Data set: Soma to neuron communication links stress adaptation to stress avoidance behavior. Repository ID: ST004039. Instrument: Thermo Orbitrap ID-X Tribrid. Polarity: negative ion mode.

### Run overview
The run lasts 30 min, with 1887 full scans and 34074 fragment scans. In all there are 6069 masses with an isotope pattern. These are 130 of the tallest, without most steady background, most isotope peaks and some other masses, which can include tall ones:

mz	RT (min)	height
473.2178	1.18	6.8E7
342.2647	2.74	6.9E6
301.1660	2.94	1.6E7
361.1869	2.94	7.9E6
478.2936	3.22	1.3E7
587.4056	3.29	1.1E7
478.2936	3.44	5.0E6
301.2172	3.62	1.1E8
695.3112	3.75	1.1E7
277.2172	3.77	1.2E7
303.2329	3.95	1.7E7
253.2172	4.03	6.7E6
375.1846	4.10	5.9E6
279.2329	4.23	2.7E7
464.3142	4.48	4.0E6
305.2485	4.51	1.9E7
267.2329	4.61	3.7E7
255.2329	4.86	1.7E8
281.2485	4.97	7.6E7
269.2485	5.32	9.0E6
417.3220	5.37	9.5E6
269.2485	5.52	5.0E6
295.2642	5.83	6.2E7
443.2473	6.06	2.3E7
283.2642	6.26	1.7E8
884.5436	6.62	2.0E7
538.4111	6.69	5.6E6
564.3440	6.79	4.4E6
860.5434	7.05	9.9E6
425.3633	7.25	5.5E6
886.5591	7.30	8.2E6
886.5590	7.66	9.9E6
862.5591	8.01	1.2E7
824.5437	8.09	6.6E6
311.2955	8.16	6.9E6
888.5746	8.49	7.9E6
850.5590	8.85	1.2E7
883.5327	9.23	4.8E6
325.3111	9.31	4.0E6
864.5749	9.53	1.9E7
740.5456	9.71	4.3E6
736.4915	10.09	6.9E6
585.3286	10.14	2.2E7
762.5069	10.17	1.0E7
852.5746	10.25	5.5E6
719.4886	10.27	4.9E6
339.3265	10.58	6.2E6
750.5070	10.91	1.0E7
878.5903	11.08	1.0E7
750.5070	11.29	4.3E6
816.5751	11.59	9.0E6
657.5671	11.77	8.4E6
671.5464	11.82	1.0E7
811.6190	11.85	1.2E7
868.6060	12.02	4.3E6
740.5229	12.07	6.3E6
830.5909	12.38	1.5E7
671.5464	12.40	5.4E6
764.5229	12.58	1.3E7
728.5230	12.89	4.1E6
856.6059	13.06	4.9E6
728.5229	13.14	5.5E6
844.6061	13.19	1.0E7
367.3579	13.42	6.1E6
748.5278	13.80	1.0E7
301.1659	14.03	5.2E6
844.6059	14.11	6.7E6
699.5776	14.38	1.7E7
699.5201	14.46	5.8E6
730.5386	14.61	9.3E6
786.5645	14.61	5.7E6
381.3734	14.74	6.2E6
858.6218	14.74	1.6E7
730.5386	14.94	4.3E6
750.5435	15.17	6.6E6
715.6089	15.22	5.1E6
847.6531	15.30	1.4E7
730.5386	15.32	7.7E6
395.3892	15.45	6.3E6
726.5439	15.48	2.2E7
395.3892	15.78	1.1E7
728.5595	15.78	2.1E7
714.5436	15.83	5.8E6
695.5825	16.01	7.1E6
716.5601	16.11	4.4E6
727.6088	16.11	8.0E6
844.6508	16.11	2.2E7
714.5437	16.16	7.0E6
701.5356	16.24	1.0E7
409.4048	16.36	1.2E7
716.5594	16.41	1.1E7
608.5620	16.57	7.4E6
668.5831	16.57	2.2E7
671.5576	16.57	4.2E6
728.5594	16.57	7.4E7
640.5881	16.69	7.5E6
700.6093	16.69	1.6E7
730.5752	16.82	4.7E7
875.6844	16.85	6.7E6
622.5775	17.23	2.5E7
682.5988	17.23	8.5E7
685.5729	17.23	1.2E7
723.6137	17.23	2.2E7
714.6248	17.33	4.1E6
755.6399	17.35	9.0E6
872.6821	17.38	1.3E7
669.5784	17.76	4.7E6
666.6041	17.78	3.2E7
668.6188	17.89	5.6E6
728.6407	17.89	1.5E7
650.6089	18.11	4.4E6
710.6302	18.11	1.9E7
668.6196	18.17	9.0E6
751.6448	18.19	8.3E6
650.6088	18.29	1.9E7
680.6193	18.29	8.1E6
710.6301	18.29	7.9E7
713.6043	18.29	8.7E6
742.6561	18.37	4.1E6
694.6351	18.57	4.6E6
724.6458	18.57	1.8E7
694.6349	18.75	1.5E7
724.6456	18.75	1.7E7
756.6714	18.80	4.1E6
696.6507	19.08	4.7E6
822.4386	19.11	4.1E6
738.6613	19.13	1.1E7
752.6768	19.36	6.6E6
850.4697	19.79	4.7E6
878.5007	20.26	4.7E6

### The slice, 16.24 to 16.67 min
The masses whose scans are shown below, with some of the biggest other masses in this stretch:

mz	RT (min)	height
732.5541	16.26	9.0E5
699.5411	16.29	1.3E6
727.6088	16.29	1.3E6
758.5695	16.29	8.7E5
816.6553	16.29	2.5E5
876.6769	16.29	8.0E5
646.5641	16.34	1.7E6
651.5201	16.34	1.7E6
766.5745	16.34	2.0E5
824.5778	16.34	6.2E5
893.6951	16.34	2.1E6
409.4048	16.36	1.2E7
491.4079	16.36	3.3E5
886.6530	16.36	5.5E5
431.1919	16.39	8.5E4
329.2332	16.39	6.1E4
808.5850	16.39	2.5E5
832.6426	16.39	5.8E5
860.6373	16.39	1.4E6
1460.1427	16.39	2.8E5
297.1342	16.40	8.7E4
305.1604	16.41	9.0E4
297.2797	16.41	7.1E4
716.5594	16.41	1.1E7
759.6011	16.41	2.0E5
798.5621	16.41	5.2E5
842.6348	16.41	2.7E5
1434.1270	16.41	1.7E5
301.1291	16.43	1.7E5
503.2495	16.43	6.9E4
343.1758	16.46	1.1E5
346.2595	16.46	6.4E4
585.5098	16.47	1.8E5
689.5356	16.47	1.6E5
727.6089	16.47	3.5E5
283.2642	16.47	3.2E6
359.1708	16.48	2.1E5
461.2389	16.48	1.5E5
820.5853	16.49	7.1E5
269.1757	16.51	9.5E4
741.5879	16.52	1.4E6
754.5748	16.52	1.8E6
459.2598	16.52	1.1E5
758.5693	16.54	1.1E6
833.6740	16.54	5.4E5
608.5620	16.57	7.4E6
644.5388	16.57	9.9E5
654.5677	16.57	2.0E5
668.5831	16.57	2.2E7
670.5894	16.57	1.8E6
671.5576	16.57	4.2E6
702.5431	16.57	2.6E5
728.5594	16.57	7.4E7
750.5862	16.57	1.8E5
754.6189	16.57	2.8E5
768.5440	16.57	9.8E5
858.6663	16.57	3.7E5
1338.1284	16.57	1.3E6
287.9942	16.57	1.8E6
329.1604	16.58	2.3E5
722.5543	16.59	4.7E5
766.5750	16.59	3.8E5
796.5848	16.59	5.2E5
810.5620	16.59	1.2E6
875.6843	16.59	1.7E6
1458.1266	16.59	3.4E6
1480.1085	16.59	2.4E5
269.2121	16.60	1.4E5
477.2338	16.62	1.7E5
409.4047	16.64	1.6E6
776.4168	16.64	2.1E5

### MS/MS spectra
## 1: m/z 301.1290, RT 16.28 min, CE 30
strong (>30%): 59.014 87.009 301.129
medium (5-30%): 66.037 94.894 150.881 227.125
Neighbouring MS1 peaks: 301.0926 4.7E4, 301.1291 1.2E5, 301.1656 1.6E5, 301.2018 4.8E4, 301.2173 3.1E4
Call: Composition C14H21O7-; not identified further. This scan alone may not settle the call. (p = 0.97) The spectrum may be mixed.
Fragment ions:
  301.129: precursor
  87.009: C3H3O3-
  59.014: C2H3O2-

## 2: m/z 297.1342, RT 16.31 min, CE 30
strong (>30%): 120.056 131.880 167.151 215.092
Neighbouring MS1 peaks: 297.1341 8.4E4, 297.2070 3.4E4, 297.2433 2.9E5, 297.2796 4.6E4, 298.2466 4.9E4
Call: Best ion formula, uncertain: C15H21O6-. This scan alone may not settle the call. The spectrum may be mixed.

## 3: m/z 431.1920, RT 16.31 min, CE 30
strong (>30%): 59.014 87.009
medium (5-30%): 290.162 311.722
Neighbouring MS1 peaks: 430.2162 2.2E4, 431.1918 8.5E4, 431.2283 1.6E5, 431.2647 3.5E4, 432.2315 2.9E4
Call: Best ion formula, uncertain: C20H31O10-. (p = 0.80) The spectrum may be mixed.
Fragment ions:
  87.009: C3H3O3-
  59.014: C2H3O2-

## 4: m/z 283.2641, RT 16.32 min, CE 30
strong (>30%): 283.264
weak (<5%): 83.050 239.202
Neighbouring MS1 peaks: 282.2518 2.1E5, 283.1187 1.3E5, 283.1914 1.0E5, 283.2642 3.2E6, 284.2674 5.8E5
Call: Composition C18H35O2-; not identified further. This scan alone may not settle the call. (p = 0.97).
Fragment ions:
  283.264: precursor
  239.202: C15H27O2-
  83.050: C5H7O-

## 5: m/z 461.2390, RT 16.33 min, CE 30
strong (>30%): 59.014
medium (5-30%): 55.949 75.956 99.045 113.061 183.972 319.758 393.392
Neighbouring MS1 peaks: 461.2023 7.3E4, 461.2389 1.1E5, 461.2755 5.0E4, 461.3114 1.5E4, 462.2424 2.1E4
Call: Composition C22H37O10-; not identified further. This scan alone may not settle the call. (p = 0.98) The spectrum may be mixed.
Fragment ions:
  113.061: C6H9O2-
  99.045: C5H7O2-
  59.014: C2H3O2-

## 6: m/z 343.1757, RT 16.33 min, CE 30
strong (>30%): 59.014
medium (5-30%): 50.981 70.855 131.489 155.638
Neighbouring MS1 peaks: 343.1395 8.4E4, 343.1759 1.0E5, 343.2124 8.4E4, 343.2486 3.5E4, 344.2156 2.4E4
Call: Composition C17H27O7-; not identified further. This scan alone may not settle the call. (p = 0.96) The spectrum may be mixed.
Fragment ions:
  59.014: C2H3O2-

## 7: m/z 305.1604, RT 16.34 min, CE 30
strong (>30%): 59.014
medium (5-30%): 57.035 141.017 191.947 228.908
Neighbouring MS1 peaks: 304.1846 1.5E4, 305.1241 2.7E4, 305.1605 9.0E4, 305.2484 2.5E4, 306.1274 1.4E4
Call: Best ion formula, uncertain: C14H25O7-. (p = 0.64).
Fragment ions:
  59.014: C2H3O2-
  57.035: C3H5O-

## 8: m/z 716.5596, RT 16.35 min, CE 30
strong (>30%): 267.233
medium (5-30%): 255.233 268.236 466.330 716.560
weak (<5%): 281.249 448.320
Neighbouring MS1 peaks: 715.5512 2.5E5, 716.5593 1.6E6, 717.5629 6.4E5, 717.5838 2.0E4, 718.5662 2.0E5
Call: Composition C40H79NO7P-; not identified further. (p = 1.00). Likely class: Glycerophospholipids.
Fragment ions:
  716.560: precursor
  466.330: C23H49NO6P-
  448.320: C23H47NO5P-
  267.233: C17H31O2-
  255.233: C16H31O2-

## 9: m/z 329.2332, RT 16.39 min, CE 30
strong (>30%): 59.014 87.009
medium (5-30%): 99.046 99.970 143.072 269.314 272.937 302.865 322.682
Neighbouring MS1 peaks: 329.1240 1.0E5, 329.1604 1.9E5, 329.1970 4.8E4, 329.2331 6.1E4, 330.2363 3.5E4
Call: No confident match or formula. The spectrum may be mixed.

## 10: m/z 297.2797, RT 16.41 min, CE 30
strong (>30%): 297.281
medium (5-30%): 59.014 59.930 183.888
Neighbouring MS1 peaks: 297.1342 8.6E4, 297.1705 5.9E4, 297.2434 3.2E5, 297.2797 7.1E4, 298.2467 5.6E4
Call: Best ion formula, uncertain: C19H37O2-. The spectrum may be mixed.

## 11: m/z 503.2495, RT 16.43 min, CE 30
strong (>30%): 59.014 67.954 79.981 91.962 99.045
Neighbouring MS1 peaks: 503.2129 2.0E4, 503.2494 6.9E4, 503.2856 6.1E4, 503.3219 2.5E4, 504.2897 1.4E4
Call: Best ion formula, uncertain: C24H39O11-. This ion alone may not settle the call. (p = 0.83) The spectrum may be mixed.
Fragment ions:
  99.045: C5H7O2-
  59.014: C2H3O2-

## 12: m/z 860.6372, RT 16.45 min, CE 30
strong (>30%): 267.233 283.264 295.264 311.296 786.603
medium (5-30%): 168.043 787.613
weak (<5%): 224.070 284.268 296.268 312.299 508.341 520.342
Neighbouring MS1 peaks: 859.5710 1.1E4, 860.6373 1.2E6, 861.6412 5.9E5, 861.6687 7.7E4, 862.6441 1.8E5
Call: [M+CH3COO]- of PC 37:1, C45H88NO8P (rule-based lipid annotation). Sum composition; the individual chains are not resolved.
Fragment ions:
  786.603: C44H85NO8P-
  508.341: C25H51NO7P-
  311.296: C20H39O2-
  295.264: C19H35O2-
  283.264: C18H35O2-
  267.233: C17H31O2-
  168.043: C4H11NO4P-

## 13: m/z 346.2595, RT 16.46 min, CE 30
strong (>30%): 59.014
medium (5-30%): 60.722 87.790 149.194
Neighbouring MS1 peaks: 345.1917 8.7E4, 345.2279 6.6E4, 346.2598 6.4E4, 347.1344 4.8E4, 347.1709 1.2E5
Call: Composition C18H36NO5-; not identified further. This scan alone may not settle the call. (p = 0.95) The spectrum may be mixed.
Fragment ions:
  59.014: C2H3O2-

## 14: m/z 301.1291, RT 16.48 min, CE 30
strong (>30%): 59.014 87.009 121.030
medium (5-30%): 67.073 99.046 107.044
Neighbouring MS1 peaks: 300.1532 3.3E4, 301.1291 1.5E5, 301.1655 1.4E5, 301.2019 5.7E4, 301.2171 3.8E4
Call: Best ion formula, uncertain: C14H21O7-. (p = 0.87) The spectrum may be mixed.
Fragment ions:
  121.030: C7H5O2-
  99.046: C5H7O2-
  87.009: C3H3O3-
  59.014: C2H3O2-

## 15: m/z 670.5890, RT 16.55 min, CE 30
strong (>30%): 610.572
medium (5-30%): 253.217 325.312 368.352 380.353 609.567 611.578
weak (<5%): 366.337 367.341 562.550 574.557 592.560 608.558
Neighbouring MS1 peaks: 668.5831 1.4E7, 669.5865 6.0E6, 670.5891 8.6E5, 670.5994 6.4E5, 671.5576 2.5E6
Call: Composition C40H78NO6-; not identified further. What was isolated is the M+2 isotope of that ion.

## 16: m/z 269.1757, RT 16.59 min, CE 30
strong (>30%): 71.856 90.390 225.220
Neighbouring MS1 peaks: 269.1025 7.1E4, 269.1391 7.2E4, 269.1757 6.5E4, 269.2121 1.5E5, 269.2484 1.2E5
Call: Best ion formula, uncertain: C15H25O4-. This scan alone may not settle the call. The spectrum may be mixed.

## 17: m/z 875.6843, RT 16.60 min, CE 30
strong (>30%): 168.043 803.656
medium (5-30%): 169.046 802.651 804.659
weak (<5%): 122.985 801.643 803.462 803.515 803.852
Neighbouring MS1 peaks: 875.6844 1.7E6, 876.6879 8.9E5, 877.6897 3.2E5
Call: Best ion formula, uncertain: C48H96N2O9P-.

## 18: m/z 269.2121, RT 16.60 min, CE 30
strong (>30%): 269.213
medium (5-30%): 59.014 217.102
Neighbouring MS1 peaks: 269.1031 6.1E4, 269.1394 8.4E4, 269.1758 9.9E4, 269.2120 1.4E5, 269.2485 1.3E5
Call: Composition C16H29O3-; not identified further. This scan alone may not settle the call. (p = 0.92) The spectrum may be mixed.
Fragment ions:
  269.213: precursor
  59.014: C2H3O2-

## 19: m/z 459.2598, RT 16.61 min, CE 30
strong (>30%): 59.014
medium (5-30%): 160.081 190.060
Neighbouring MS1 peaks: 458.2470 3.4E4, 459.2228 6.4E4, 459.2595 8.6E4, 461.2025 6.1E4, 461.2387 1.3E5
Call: Best ion formula, uncertain: C23H39O9-. This scan alone may not settle the call. (p = 0.78).
Fragment ions:
  59.014: C2H3O2-

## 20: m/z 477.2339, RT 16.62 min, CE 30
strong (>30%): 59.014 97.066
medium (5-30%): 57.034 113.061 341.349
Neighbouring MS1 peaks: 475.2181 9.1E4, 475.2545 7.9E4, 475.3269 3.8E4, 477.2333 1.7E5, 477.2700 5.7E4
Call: Best ion formula, uncertain: C22H37O11-. (p = 0.68).
Fragment ions:
  113.061: C6H9O2-
  97.066: C6H9O-
  59.014: C2H3O2-
  57.034: C3H5O-

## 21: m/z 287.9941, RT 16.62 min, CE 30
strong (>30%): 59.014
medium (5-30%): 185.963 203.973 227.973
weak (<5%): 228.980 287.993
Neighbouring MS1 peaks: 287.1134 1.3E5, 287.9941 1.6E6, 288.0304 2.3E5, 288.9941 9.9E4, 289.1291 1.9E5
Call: Mass differences fit C2H4O2 to 227.973. Candidate ion formulas, none certain: C8H8N3O5P2- 0.56; C6H11NO8PS- 0.22. The first would be C8H9N3O5P2 as [M-H]-. Assuming C8H8N3O5P2-: peaks explained: 227.973 C6H4N3O3P2-, 203.973 C4H4N3O3P2-, 59.014 C2H3O2-.

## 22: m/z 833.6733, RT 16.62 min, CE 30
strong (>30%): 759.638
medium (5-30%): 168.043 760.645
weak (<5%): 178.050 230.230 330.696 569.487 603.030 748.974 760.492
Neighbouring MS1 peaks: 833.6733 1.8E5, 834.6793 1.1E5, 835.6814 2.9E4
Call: Probably SM 39:0;O2, C44H91N2O6P, as [M+CH3COO]-. (p = 0.70).
Fragment ions:
  759.638: C43H88N2O6P-
  168.043: C4H11NO4P-

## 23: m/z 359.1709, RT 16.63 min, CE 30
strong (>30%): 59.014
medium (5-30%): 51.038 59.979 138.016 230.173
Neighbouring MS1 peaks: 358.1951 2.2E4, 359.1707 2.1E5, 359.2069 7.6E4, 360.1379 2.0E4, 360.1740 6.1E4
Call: Best ion formula, uncertain: C17H27O8-. (p = 0.59).
Fragment ions:
  59.014: C2H3O2-

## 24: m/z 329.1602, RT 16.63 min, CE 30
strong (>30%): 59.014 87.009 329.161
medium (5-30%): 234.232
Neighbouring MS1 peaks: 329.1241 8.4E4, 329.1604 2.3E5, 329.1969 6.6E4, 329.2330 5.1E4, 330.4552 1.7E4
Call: Best ion formula, uncertain: C16H25O7-. (p = 0.90).
Fragment ions:
  329.161: precursor
  87.009: C3H3O3-
  59.014: C2H3O2-

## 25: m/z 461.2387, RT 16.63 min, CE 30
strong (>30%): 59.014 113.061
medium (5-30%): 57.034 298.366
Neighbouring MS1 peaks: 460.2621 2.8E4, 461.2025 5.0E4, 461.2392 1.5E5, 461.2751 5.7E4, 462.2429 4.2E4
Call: Composition C22H37O10-; not identified further. This scan alone may not settle the call. (p = 0.98).
Fragment ions:
  113.061: C6H9O2-
  59.014: C2H3O2-
  57.034: C3H5O-

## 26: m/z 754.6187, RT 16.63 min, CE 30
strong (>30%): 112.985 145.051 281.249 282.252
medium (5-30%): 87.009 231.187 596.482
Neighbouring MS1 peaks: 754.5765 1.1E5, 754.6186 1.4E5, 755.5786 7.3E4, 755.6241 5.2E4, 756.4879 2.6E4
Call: Unassigned.

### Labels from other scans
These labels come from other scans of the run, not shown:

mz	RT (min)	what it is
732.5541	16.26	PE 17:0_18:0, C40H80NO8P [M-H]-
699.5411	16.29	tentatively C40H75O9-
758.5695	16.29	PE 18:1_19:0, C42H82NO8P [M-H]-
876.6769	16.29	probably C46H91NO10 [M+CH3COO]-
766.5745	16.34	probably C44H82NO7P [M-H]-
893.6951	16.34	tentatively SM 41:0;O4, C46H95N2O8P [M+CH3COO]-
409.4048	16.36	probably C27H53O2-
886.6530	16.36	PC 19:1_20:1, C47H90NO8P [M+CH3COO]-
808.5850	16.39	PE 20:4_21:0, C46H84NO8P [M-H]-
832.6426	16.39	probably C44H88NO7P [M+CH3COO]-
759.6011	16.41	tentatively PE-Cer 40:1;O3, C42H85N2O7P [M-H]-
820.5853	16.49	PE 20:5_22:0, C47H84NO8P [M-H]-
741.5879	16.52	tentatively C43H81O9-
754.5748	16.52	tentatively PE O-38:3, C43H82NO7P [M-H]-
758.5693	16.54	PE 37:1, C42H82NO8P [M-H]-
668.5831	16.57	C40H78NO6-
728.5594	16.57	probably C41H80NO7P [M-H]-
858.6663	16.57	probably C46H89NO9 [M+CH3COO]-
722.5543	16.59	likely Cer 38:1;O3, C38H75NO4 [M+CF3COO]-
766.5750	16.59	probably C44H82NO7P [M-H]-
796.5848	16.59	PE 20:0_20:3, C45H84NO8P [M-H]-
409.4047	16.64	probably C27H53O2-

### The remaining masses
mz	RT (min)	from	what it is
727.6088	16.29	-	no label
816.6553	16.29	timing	probably [M-H]- of the molecule that gives 876.6769 (C46H91NO10)
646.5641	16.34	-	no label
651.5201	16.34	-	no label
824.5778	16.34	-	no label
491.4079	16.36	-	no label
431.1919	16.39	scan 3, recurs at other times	tentatively C20H31O10- (the spectrum may be mixed) (perhaps background, or a peak's tail)
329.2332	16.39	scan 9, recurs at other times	no label (perhaps background, or a peak's tail)
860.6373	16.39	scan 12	PC 37:1, C45H88NO8P [M+CH3COO]-
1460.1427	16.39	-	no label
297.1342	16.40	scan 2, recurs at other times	tentatively C15H21O6- (the spectrum may be mixed) (perhaps background, or a peak's tail)
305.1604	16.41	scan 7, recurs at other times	tentatively C14H25O7- (perhaps background, or a peak's tail)
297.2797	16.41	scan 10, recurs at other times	tentatively C19H37O2- (the spectrum may be mixed) (perhaps background, or a peak's tail)
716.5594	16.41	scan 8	C40H79NO7P-, which with 798.5621 and 1434.1270 fits [M-H]- of C40H80NO7P
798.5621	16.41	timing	probably [M-H+CH3COONa]- of the molecule that gives 716.5594 (C40H80NO7P)
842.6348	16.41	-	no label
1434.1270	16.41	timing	probably [2M-H]- of the molecule that gives 716.5594 (C40H80NO7P)
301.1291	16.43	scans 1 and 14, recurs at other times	probably C14H21O7- (the spectrum may be mixed) (perhaps background, or a peak's tail)
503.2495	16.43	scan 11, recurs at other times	tentatively C24H39O11- (the spectrum may be mixed) (perhaps background, or a peak's tail)
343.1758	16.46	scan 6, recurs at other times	probably C17H27O7- (the spectrum may be mixed) (perhaps background, or a peak's tail)
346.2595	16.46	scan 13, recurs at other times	probably C18H36NO5- (the spectrum may be mixed) (perhaps background, or a peak's tail)
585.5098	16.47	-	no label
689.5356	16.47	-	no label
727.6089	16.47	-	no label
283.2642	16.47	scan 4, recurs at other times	probably C18H35O2- (perhaps background, or a peak's tail)
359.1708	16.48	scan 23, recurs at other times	tentatively C17H27O8- (perhaps background, or a peak's tail)
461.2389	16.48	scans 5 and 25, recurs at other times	probably C22H37O10- (the spectrum may be mixed) (perhaps background, or a peak's tail)
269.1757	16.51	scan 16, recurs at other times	tentatively C15H25O4- (the spectrum may be mixed) (perhaps background, or a peak's tail)
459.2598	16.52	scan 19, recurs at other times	tentatively C23H39O9- (perhaps background, or a peak's tail)
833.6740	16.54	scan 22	likely SM 39:0;O2, C44H91N2O6P [M+CH3COO]-
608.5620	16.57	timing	probably [M-H]- of the molecule that gives 722.5543 (likely Cer 38:1;O3)
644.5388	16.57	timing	probably [M+Cl]- of the molecule that gives 722.5543 (likely Cer 38:1;O3)
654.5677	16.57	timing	probably [M+HCOO]- of the molecule that gives 722.5543 (likely Cer 38:1;O3)
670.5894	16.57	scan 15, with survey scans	probably an isotope peak of 668.5831
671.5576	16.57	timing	probably [M+NO3]- of the molecule that gives 722.5543 (likely Cer 38:1;O3)
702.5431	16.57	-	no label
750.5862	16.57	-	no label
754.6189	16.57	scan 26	no label
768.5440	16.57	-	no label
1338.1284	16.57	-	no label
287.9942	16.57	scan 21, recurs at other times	no label (perhaps background, or a peak's tail)
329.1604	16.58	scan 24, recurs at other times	tentatively C16H25O7- (perhaps background, or a peak's tail)
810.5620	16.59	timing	probably [M-H+CH3COONa]- of the molecule that gives 728.5594 (C41H80NO7P)
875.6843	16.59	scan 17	tentatively C48H96N2O9P-
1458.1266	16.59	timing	probably [2M-H]- of the molecule that gives 728.5594 (C41H80NO7P)
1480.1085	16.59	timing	probably [2M+Na-2H]- of the molecule that gives 728.5594 (C41H80NO7P)
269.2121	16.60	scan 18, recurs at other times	probably C16H29O3- (the spectrum may be mixed) (perhaps background, or a peak's tail)
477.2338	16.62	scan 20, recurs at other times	tentatively C22H37O11- (perhaps background, or a peak's tail)
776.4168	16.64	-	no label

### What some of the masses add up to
- At 16.29 min, 2 masses probably come from one molecule, C46H91NO10: 876.6769 [M+CH3COO]- and 816.6553 [M-H]-.
- At 16.41 min, 3 masses probably come from one molecule, C40H80NO7P: 716.5594 [M-H]-, 798.5621 [M-H+CH3COONa]- and 1434.1270 [2M-H]-.
- At 16.57 min, 4 masses probably come from one molecule, C41H80NO7P: 728.5594 [M-H]-, 810.5620 [M-H+CH3COONa]-, 1458.1266 [2M-H]- and 1480.1085 [2M+Na-2H]-.
- At 16.59 min, 5 masses probably come from one molecule, likely Cer 38:1;O3 (C38H75NO4): 722.5543 [M+CF3COO]-, 608.5620 [M-H]-, 654.5677 [M+HCOO]-, 644.5388 [M+Cl]- and 671.5576 [M+NO3]-.